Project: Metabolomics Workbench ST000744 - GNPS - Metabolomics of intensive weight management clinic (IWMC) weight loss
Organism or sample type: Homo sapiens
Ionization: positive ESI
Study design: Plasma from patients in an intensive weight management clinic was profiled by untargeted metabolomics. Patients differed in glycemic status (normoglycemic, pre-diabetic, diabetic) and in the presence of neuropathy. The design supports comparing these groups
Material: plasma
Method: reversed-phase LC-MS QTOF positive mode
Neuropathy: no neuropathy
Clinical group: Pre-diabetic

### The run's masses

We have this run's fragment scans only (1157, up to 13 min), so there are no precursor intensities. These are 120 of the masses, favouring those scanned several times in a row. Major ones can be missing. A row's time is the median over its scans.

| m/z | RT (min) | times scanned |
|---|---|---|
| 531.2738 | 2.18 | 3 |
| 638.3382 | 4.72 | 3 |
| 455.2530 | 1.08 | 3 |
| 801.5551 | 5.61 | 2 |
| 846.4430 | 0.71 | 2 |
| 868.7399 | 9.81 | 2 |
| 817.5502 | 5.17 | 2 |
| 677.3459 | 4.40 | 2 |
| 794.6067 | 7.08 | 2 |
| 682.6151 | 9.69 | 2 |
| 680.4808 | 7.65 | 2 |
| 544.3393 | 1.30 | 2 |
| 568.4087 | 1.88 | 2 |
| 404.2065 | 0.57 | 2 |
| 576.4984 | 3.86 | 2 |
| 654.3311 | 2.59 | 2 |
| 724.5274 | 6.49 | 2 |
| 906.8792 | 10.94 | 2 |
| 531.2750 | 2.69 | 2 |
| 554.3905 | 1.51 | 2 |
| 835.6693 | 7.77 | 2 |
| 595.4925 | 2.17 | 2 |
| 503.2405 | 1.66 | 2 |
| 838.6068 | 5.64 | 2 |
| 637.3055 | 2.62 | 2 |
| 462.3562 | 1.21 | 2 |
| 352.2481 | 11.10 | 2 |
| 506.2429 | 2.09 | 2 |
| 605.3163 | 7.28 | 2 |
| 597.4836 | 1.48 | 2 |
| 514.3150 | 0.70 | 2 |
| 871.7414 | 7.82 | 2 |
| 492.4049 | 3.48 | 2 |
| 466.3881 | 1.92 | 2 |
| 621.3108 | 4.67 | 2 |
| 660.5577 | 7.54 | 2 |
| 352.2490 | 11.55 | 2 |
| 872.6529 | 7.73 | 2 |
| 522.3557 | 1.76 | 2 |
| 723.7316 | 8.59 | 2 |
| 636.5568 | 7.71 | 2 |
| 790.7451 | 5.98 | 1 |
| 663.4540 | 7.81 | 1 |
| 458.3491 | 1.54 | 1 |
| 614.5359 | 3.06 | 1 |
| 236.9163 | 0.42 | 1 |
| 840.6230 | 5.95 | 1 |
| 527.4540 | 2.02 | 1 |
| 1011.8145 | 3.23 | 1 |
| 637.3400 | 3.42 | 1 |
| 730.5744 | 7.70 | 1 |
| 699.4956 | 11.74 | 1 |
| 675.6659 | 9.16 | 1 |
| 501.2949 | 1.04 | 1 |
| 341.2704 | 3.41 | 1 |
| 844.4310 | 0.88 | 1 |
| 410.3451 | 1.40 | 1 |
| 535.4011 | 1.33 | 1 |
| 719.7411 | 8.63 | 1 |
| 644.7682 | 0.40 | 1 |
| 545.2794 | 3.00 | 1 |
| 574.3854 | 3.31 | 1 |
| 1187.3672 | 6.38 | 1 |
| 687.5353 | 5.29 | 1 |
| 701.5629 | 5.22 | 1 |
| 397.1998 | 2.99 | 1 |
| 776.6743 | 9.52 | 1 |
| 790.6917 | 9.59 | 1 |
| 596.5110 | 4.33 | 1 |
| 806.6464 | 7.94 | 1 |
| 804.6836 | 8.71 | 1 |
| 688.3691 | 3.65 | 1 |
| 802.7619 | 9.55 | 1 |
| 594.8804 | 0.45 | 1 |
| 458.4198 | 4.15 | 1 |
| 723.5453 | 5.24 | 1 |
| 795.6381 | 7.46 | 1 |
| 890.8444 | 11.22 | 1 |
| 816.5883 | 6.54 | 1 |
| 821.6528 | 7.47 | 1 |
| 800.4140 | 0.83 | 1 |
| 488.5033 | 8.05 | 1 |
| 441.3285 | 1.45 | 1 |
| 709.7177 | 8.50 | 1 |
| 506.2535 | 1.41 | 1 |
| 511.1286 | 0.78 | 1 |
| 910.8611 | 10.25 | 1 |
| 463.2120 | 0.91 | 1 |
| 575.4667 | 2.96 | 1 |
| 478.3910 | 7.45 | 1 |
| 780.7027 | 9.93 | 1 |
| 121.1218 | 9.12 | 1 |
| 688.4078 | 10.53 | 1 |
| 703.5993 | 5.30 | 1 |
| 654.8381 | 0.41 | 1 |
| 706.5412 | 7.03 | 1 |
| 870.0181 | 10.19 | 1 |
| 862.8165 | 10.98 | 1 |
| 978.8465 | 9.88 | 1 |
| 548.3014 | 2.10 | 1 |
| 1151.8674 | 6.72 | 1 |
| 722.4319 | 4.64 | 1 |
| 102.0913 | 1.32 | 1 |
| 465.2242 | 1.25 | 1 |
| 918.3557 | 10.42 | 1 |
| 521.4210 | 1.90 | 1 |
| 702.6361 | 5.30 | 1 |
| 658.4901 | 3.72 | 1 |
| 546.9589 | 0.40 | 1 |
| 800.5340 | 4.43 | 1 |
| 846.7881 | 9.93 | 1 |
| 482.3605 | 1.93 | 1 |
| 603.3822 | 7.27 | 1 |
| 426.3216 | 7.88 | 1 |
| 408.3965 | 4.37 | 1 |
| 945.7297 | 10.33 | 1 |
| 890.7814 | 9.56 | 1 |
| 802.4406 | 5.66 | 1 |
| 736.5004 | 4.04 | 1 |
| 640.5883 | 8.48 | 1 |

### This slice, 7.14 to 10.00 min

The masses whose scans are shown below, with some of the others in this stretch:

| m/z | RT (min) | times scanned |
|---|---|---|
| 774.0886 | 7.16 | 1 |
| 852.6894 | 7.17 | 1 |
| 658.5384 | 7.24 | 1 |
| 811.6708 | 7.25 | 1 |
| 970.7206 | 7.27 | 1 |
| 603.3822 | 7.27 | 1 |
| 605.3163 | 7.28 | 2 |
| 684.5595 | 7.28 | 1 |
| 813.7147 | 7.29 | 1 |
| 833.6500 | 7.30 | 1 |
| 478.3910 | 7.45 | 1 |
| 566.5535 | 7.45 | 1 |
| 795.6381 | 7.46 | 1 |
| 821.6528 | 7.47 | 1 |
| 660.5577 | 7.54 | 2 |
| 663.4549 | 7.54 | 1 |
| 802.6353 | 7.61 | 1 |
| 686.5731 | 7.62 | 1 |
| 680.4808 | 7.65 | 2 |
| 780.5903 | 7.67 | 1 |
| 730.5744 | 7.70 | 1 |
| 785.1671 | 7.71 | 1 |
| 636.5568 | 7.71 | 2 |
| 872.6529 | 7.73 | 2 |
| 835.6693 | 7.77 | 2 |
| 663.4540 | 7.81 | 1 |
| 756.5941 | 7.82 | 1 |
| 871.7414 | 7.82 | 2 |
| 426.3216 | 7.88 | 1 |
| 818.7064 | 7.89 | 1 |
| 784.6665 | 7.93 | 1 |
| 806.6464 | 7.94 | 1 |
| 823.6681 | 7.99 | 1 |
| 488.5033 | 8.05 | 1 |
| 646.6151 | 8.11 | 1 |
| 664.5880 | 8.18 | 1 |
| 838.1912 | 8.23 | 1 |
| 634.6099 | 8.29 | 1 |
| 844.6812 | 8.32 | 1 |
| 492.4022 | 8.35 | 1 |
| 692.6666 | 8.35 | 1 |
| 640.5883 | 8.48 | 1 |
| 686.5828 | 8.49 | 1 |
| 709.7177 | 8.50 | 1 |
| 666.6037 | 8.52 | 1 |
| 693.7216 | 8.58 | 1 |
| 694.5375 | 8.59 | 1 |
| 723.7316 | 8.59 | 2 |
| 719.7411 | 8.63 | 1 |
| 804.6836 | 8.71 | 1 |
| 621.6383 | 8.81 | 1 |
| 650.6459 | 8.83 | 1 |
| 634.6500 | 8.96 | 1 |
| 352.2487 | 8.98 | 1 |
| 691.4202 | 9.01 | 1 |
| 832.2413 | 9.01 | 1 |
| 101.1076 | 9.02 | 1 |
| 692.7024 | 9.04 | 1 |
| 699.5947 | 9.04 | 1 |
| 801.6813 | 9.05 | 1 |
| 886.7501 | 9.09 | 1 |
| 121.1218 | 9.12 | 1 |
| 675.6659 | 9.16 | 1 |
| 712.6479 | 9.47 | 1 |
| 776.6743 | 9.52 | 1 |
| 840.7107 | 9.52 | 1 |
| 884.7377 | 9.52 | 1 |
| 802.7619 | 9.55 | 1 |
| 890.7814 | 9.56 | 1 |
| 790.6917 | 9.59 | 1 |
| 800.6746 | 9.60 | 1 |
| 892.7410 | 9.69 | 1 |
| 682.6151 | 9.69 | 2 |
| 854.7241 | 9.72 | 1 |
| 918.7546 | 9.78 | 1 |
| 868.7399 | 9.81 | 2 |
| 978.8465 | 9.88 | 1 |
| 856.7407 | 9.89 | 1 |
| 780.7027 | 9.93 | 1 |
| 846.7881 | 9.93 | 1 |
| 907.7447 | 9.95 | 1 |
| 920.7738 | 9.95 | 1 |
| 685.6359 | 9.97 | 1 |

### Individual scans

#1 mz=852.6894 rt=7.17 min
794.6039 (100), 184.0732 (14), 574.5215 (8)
Tentatively the lipid PC O-42:4 (C50H94NO7P, [M+H]+). Estimated probability 0.68.
Peak assignments:
m/z 184.0732 C5H15NO4P+
m/z 794.6039 C46H85NO7P+ loss of C4H10

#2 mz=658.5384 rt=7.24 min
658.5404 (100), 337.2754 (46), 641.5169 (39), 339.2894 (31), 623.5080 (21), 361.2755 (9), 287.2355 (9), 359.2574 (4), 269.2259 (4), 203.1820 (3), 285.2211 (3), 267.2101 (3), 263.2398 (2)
The ion is C41H72NO5+. Estimated probability 1.00. Likely class: Glycerolipids.
Peak assignments:
m/z 267.2101 C20H27+
m/z 269.2259 C20H29+
m/z 285.2211 C20H29O+
m/z 287.2355 C20H31O+
m/z 337.2754 C24H35N+•
m/z 339.2894 C21H39O3+
m/z 359.2574 C23H35O3+
m/z 361.2755 C26H35N+•
m/z 658.5404 precursor

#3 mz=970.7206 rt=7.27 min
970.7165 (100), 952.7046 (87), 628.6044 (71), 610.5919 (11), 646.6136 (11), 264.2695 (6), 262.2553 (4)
C54H100NO13+; most likely C54H99NO13 as [M+H]+. No structure assigned. Estimated probability 0.99.
Peak assignments:
m/z 264.2695 C18H34N+
m/z 610.5919 C42H76NO+
m/z 628.6044 C42H78NO2+
m/z 646.6136 C42H80NO3+
m/z 952.7046 C54H98NO12+ loss of H2O
m/z 970.7165 precursor

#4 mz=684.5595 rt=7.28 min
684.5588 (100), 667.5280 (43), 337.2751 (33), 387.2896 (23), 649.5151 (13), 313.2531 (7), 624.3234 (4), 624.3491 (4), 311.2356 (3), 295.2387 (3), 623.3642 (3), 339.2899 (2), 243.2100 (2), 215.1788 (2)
The ion is C43H74NO5+. Estimated probability 1.00.
Peak assignments:
m/z 215.1788 C16H23+
m/z 243.2100 C18H27+
m/z 311.2356 C22H31O+
m/z 313.2531 C22H33O+
m/z 337.2751 C24H35N+•
m/z 339.2899 C21H39O3+
m/z 387.2896 C25H39O3+
m/z 649.5151 C43H69O4+ loss of H2O + NH3
m/z 667.5280 C43H71O5+ loss of NH3
m/z 684.5588 precursor

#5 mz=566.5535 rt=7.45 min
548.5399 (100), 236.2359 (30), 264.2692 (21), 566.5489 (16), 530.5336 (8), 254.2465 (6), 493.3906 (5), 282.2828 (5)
C36H72NO3+; most likely C36H71NO3 as [M+H]+. No structure assigned. Estimated probability 0.99.
Peak assignments:
m/z 236.2359 C16H30N+
m/z 254.2465 C16H32NO+
m/z 264.2692 C18H34N+
m/z 548.5399 C36H70NO2+ loss of H2O
m/z 566.5489 precursor

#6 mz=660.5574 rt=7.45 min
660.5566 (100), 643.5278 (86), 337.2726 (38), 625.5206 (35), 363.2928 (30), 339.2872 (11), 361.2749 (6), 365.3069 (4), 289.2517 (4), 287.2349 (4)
The ion is C41H74NO5+. Estimated probability 1.00. Likely class: Glycerolipids.
Peak assignments:
m/z 289.2517 C20H33O+
m/z 337.2726 C21H37O3+
m/z 339.2872 C21H39O3+
m/z 361.2749 C23H37O3+
m/z 363.2928 C26H37N+•
m/z 625.5206 C41H69O4+ loss of H2O + NH3
m/z 643.5278 C41H71O5+ loss of NH3
m/z 660.5566 precursor

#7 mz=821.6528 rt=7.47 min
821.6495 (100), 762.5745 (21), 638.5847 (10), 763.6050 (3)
C46H91N2NaO6P+; most likely C46H91N2O6P as [M+Na]+. No structure assigned. Estimated probability 0.99.
Peak assignments:
m/z 762.5745 C43H82NNaO6P+ loss of C3H9N
m/z 763.6050 C43H85N2NaO5P+ loss of C3H6O
m/z 821.6495 precursor

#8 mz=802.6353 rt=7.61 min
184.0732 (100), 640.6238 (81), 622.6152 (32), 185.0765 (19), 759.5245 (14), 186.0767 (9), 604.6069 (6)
[M+H]+ of PC 37:1, C45H88NO8P (rule-based lipid annotation).
Peak assignments:
m/z 184.0732 C5H15NO4P+
m/z 622.6152 C40H80NO3+ loss of C5H9O5P
m/z 640.6238 C40H82NO4+ loss of C5H7O4P

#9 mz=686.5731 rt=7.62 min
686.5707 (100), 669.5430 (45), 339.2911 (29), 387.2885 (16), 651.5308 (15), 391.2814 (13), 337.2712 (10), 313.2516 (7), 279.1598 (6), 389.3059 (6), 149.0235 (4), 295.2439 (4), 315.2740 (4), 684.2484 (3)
The ion is C43H76NO5+. Estimated probability 1.00.
Peak assignments:
m/z 149.0235 C8H5O3+
m/z 279.1598 C16H23O4+
m/z 313.2516 C22H33O+
m/z 339.2911 C24H37N+•
m/z 387.2885 C25H39O3+
m/z 389.3059 C25H41O3+
m/z 651.5308 C43H71O4+ loss of H2O + NH3
m/z 669.5430 C43H73O5+ loss of NH3
m/z 686.5707 precursor

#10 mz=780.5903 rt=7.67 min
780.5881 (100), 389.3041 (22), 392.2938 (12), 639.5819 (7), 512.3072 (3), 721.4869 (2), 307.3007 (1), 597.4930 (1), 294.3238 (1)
The ion is C45H83NO7P+. Estimated probability 1.00.
Peak assignments:
m/z 389.3041 C25H41O3+
m/z 639.5819 C40H80O3P+ loss of C5H3NO4
m/z 780.5881 precursor

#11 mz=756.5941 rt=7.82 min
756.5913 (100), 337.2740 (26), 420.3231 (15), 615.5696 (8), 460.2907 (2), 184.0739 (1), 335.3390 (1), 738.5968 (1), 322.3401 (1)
The ion is C43H83NO7P+. Estimated probability 1.00.
Peak assignments:
m/z 184.0739 C5H15NO4P+
m/z 337.2740 C21H37O3+
m/z 420.3231 C22H47NO4P+
m/z 615.5696 C41H75O3+ loss of C2H8NO4P
m/z 756.5913 precursor

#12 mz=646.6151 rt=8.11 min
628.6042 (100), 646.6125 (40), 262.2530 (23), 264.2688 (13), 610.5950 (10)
C42H80NO3+; most likely C42H79NO3 as [M+H]+. No structure assigned. Estimated probability 0.99. Likely class: Sphingolipids.
Peak assignments:
m/z 262.2530 C18H32N+
m/z 264.2688 C18H34N+
m/z 628.6042 C42H78NO2+ loss of H2O
m/z 646.6125 precursor

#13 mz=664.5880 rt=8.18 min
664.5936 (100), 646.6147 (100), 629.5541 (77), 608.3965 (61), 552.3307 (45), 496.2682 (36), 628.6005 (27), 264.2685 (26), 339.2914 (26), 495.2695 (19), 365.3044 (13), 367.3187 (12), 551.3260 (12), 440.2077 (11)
Level 4: C41H78NO5+.
Peak assignments:
m/z 264.2685 C18H34N+
m/z 339.2914 C24H37N+•
m/z 365.3044 C23H41O3+
m/z 367.3187 C23H43O3+
m/z 664.5936 precursor

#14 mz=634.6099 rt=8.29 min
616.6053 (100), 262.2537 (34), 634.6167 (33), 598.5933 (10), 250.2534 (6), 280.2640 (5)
The ion is C41H80NO3+.

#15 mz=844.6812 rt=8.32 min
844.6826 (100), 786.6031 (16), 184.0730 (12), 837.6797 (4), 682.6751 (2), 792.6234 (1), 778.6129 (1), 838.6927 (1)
phosphatidylcholine; PC 40:1; C48H94NO8P; [M+H]+.
Peak assignments:
m/z 184.0730 C5H15NO4P+
m/z 778.6129 C46H85NO6P+
m/z 786.6031 C44H85NO8P+ loss of C4H10
m/z 792.6234 C47H87NO6P+
m/z 844.6826 precursor

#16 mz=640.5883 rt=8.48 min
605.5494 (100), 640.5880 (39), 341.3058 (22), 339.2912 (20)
The ion is C39H78NO5+. Estimated probability 1.00.
Peak assignments:
m/z 339.2912 C24H37N+•
m/z 341.3058 C21H41O3+
m/z 605.5494 C39H73O4+ loss of H2O + NH3
m/z 640.5880 precursor

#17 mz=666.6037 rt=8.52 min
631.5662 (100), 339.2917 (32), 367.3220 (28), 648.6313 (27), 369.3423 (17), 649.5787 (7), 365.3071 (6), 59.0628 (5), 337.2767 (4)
The ion is C41H80NO5+. Estimated probability 1.00. Likely class: Glycerolipids.
Peak assignments:
m/z 339.2917 C24H37N+•
m/z 367.3220 C23H43O3+
m/z 631.5662 C41H75O4+ loss of H2O + NH3
m/z 649.5787 C41H77O5+ loss of NH3

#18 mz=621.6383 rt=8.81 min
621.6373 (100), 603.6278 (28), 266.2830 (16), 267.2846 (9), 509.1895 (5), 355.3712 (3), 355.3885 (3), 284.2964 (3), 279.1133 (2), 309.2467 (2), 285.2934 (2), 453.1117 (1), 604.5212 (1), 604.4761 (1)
Best ion formula, uncertain: C41H82NO2+. The selected precursor is its M+1 isotope peak. Estimated probability 0.85.

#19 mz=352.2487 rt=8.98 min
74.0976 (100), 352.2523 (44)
The ion is C20H34NO4+. This scan alone may not settle the call.

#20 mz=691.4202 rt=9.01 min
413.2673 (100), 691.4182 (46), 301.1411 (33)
Best ion formula, uncertain: C40H60NaO8+. This scan alone may not settle the call. Estimated probability 0.75.
Peak assignments:
m/z 301.1411 C16H22NaO4+
m/z 691.4182 precursor

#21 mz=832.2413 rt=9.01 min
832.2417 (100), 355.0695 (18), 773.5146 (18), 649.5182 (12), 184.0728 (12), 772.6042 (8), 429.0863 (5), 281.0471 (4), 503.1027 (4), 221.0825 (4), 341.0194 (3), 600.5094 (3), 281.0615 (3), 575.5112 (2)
Likely siloxane background ion. Estimated probability 0.95.

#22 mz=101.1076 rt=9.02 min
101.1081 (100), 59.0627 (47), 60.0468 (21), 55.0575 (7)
C5H13N2+; most likely C5H12N2 as [M+H]+. No structure assigned.

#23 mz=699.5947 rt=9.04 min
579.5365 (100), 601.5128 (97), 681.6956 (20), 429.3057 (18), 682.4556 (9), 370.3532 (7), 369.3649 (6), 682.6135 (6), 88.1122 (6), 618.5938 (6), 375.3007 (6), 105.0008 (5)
Likely inorganic or metal-containing ion. Estimated probability 0.80.

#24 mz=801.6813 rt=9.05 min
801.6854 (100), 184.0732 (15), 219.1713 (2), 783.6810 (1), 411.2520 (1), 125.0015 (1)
SM 41:1;O2, C46H93N2O6P, [M+H]+; sphingomyelin by its class-specific fragments. Only the total of carbons and double bonds is known.
Peak assignments:
m/z 184.0732 C5H15NO4P+
m/z 801.6854 precursor

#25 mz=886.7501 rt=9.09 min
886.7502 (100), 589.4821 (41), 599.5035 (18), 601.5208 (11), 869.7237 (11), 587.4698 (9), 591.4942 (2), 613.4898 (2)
Best ion formula, uncertain: C55H100NO7+.
Peak assignments:
m/z 589.4821 C37H65O5+
m/z 599.5035 C39H67O4+
m/z 601.5208 C39H69O4+
m/z 869.7237 C55H97O7+ loss of NH3
m/z 886.7502 precursor

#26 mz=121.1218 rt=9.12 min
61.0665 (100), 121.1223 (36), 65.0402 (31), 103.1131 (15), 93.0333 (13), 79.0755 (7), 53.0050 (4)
Best ion formula, uncertain: C6H17O2+.

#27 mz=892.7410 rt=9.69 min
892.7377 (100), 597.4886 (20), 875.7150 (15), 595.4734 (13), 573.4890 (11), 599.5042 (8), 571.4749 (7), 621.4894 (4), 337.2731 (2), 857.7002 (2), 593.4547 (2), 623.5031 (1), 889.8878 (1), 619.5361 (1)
The ion is C57H98NO6+. Estimated probability 1.00.
Peak assignments:
m/z 337.2731 C21H37O3+
m/z 571.4749 C40H61NO+•
m/z 593.4547 C39H61O4+
m/z 595.4734 C39H63O4+
m/z 597.4886 C39H65O4+
m/z 599.5042 C39H67O4+
m/z 621.4894 C41H65O4+
m/z 623.5031 C41H67O4+
m/z 857.7002 C57H93O5+ loss of H2O + NH3
m/z 875.7150 C57H95O6+ loss of NH3
m/z 892.7377 precursor

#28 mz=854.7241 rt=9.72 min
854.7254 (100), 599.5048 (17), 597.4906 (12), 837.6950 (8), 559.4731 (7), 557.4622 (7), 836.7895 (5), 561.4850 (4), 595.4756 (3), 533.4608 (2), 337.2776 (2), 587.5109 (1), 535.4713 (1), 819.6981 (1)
The ion is C54H96NO6+. Estimated probability 0.98.
Peak assignments:
m/z 535.4713 C34H63O4+
m/z 559.4731 C36H63O4+
m/z 561.4850 C36H65O4+
m/z 599.5048 C39H67O4+
m/z 837.6950 C54H93O6+ loss of NH3
m/z 854.7254 precursor

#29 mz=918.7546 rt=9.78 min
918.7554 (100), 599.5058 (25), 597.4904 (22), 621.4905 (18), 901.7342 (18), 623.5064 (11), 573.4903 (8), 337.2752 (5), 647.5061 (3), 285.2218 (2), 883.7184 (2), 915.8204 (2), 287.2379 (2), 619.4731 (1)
The ion is C59H100NO6+. Estimated probability 1.00.
Peak assignments:
m/z 285.2218 C20H29O+
m/z 287.2379 C20H31O+
m/z 337.2752 C24H35N+•
m/z 573.4903 C40H63NO+•
m/z 597.4904 C42H63NO+•
m/z 599.5058 C42H65NO+•
m/z 619.4731 C41H63O4+
m/z 883.7184 C59H95O5+ loss of H2O + NH3
m/z 918.7554 precursor

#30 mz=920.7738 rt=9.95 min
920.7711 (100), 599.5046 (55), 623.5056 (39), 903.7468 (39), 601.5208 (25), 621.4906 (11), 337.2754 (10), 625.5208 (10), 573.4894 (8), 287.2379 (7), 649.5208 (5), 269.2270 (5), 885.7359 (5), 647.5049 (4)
The ion is C59H102NO6+. Estimated probability 1.00.
Peak assignments:
m/z 269.2270 C20H29+
m/z 287.2379 C20H31O+
m/z 337.2754 C24H35N+•
m/z 623.5056 C41H67O4+
m/z 625.5208 C41H69O4+
m/z 647.5049 C43H67O4+
m/z 649.5208 C43H69O4+
m/z 885.7359 C59H97O5+ loss of H2O + NH3
m/z 903.7468 C59H99O6+ loss of NH3
m/z 920.7711 precursor

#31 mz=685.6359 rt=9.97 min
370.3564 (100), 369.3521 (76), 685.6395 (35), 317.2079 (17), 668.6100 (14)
Formula candidates: C43H81N4O2+ 0.63. Assuming C43H81N4O2+: fragment formulas: 668.6100 C43H78N3O2+, 369.3521 C27H45+.

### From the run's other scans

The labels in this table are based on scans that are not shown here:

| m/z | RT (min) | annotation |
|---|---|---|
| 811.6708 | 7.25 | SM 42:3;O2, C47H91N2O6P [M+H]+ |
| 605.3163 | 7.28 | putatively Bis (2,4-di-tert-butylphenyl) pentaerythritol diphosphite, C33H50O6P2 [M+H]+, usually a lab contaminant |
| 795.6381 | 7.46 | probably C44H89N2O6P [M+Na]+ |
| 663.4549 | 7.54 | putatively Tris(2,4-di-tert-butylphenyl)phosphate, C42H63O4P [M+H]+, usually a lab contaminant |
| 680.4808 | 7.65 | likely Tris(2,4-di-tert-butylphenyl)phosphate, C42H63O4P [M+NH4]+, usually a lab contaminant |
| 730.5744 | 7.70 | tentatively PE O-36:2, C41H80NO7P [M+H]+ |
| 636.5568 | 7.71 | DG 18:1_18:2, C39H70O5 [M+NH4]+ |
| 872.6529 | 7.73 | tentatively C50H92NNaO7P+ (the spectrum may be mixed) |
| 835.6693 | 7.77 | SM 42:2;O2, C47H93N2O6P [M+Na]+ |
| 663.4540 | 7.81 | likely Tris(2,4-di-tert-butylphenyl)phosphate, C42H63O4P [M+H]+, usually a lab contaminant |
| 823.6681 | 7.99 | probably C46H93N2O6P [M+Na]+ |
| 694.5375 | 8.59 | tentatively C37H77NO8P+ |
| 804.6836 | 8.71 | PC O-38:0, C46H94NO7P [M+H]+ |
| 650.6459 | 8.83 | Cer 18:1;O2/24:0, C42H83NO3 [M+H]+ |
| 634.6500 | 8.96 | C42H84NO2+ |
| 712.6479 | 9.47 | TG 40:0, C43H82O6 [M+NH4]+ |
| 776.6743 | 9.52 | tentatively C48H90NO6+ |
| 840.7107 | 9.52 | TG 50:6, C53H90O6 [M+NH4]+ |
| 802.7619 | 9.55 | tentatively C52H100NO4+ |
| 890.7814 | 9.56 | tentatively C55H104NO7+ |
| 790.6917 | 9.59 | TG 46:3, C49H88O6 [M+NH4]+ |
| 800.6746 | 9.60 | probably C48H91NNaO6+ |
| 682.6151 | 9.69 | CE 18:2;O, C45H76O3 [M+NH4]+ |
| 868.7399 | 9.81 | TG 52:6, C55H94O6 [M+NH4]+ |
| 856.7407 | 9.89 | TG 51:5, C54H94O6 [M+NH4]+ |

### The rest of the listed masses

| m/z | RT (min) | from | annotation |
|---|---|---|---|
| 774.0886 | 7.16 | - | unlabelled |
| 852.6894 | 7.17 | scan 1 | tentatively PC O-42:4, C50H94NO7P [M+H]+ |
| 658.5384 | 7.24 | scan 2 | C41H72NO5+ |
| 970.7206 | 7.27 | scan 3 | probably C54H99NO13 [M+H]+ |
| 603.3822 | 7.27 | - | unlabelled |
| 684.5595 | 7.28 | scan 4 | C43H74NO5+ |
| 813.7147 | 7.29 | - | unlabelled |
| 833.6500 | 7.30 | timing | probably [M+Na]+ of the molecule that gives 811.6708 (SM 42:3;O2) |
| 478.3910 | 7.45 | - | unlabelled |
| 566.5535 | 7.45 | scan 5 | probably C36H71NO3 [M+H]+ |
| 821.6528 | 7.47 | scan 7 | probably C46H91N2O6P [M+Na]+ |
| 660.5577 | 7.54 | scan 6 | C41H74NO5+ |
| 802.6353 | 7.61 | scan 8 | PC 37:1, C45H88NO8P [M+H]+ |
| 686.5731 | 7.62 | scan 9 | C43H76NO5+ |
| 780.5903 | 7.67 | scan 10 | C45H83NO7P+ |
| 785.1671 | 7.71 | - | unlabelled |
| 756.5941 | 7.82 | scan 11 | C43H83NO7P+ |
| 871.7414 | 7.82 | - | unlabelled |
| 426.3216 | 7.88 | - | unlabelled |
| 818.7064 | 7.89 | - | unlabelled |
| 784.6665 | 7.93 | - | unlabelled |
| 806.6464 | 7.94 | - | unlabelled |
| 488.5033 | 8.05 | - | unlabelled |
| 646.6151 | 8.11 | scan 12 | probably C42H79NO3 [M+H]+ |
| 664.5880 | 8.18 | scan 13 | C41H78NO5+ |
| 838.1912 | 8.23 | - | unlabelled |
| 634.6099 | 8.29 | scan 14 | probably C41H80NO3+ |
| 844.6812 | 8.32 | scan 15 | PC 40:1, C48H94NO8P [M+H]+ |
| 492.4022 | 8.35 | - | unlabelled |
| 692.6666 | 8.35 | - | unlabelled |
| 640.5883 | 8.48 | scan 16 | C39H78NO5+ |
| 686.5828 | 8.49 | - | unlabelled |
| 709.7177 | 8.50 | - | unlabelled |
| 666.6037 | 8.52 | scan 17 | C41H80NO5+ |
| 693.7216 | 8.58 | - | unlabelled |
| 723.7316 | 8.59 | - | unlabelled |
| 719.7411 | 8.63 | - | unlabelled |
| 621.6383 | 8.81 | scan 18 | perhaps an isotope peak of C41H82NO2+ |
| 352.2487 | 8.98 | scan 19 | probably C20H34NO4+ |
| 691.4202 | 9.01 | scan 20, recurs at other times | tentatively C40H60NaO8+ (perhaps background, or a peak's tail) |
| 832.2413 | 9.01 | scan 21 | probably a siloxane background ion |
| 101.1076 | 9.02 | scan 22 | probably C5H12N2 [M+H]+ |
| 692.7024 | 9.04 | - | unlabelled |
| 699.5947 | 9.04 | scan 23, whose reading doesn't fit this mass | unlabelled |
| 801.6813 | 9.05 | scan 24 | SM 41:1;O2, C46H93N2O6P [M+H]+ |
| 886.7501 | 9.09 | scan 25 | tentatively C55H100NO7+ |
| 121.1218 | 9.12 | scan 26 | tentatively C6H17O2+ |
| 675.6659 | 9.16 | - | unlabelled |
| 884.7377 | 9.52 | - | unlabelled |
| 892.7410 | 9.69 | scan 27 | C57H98NO6+ |
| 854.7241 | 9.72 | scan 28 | C54H96NO6+ |
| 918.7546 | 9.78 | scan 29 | C59H100NO6+ |
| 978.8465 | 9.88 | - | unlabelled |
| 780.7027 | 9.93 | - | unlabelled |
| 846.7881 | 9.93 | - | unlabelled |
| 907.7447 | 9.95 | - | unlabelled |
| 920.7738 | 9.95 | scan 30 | C59H102NO6+ |
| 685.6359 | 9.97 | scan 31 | unlabelled |

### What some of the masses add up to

- At 7.25 min, 2 masses probably come from one molecule, SM 42:3;O2 (C47H91N2O6P): 811.6708 [M+H]+ and 833.6500 [M+Na]+.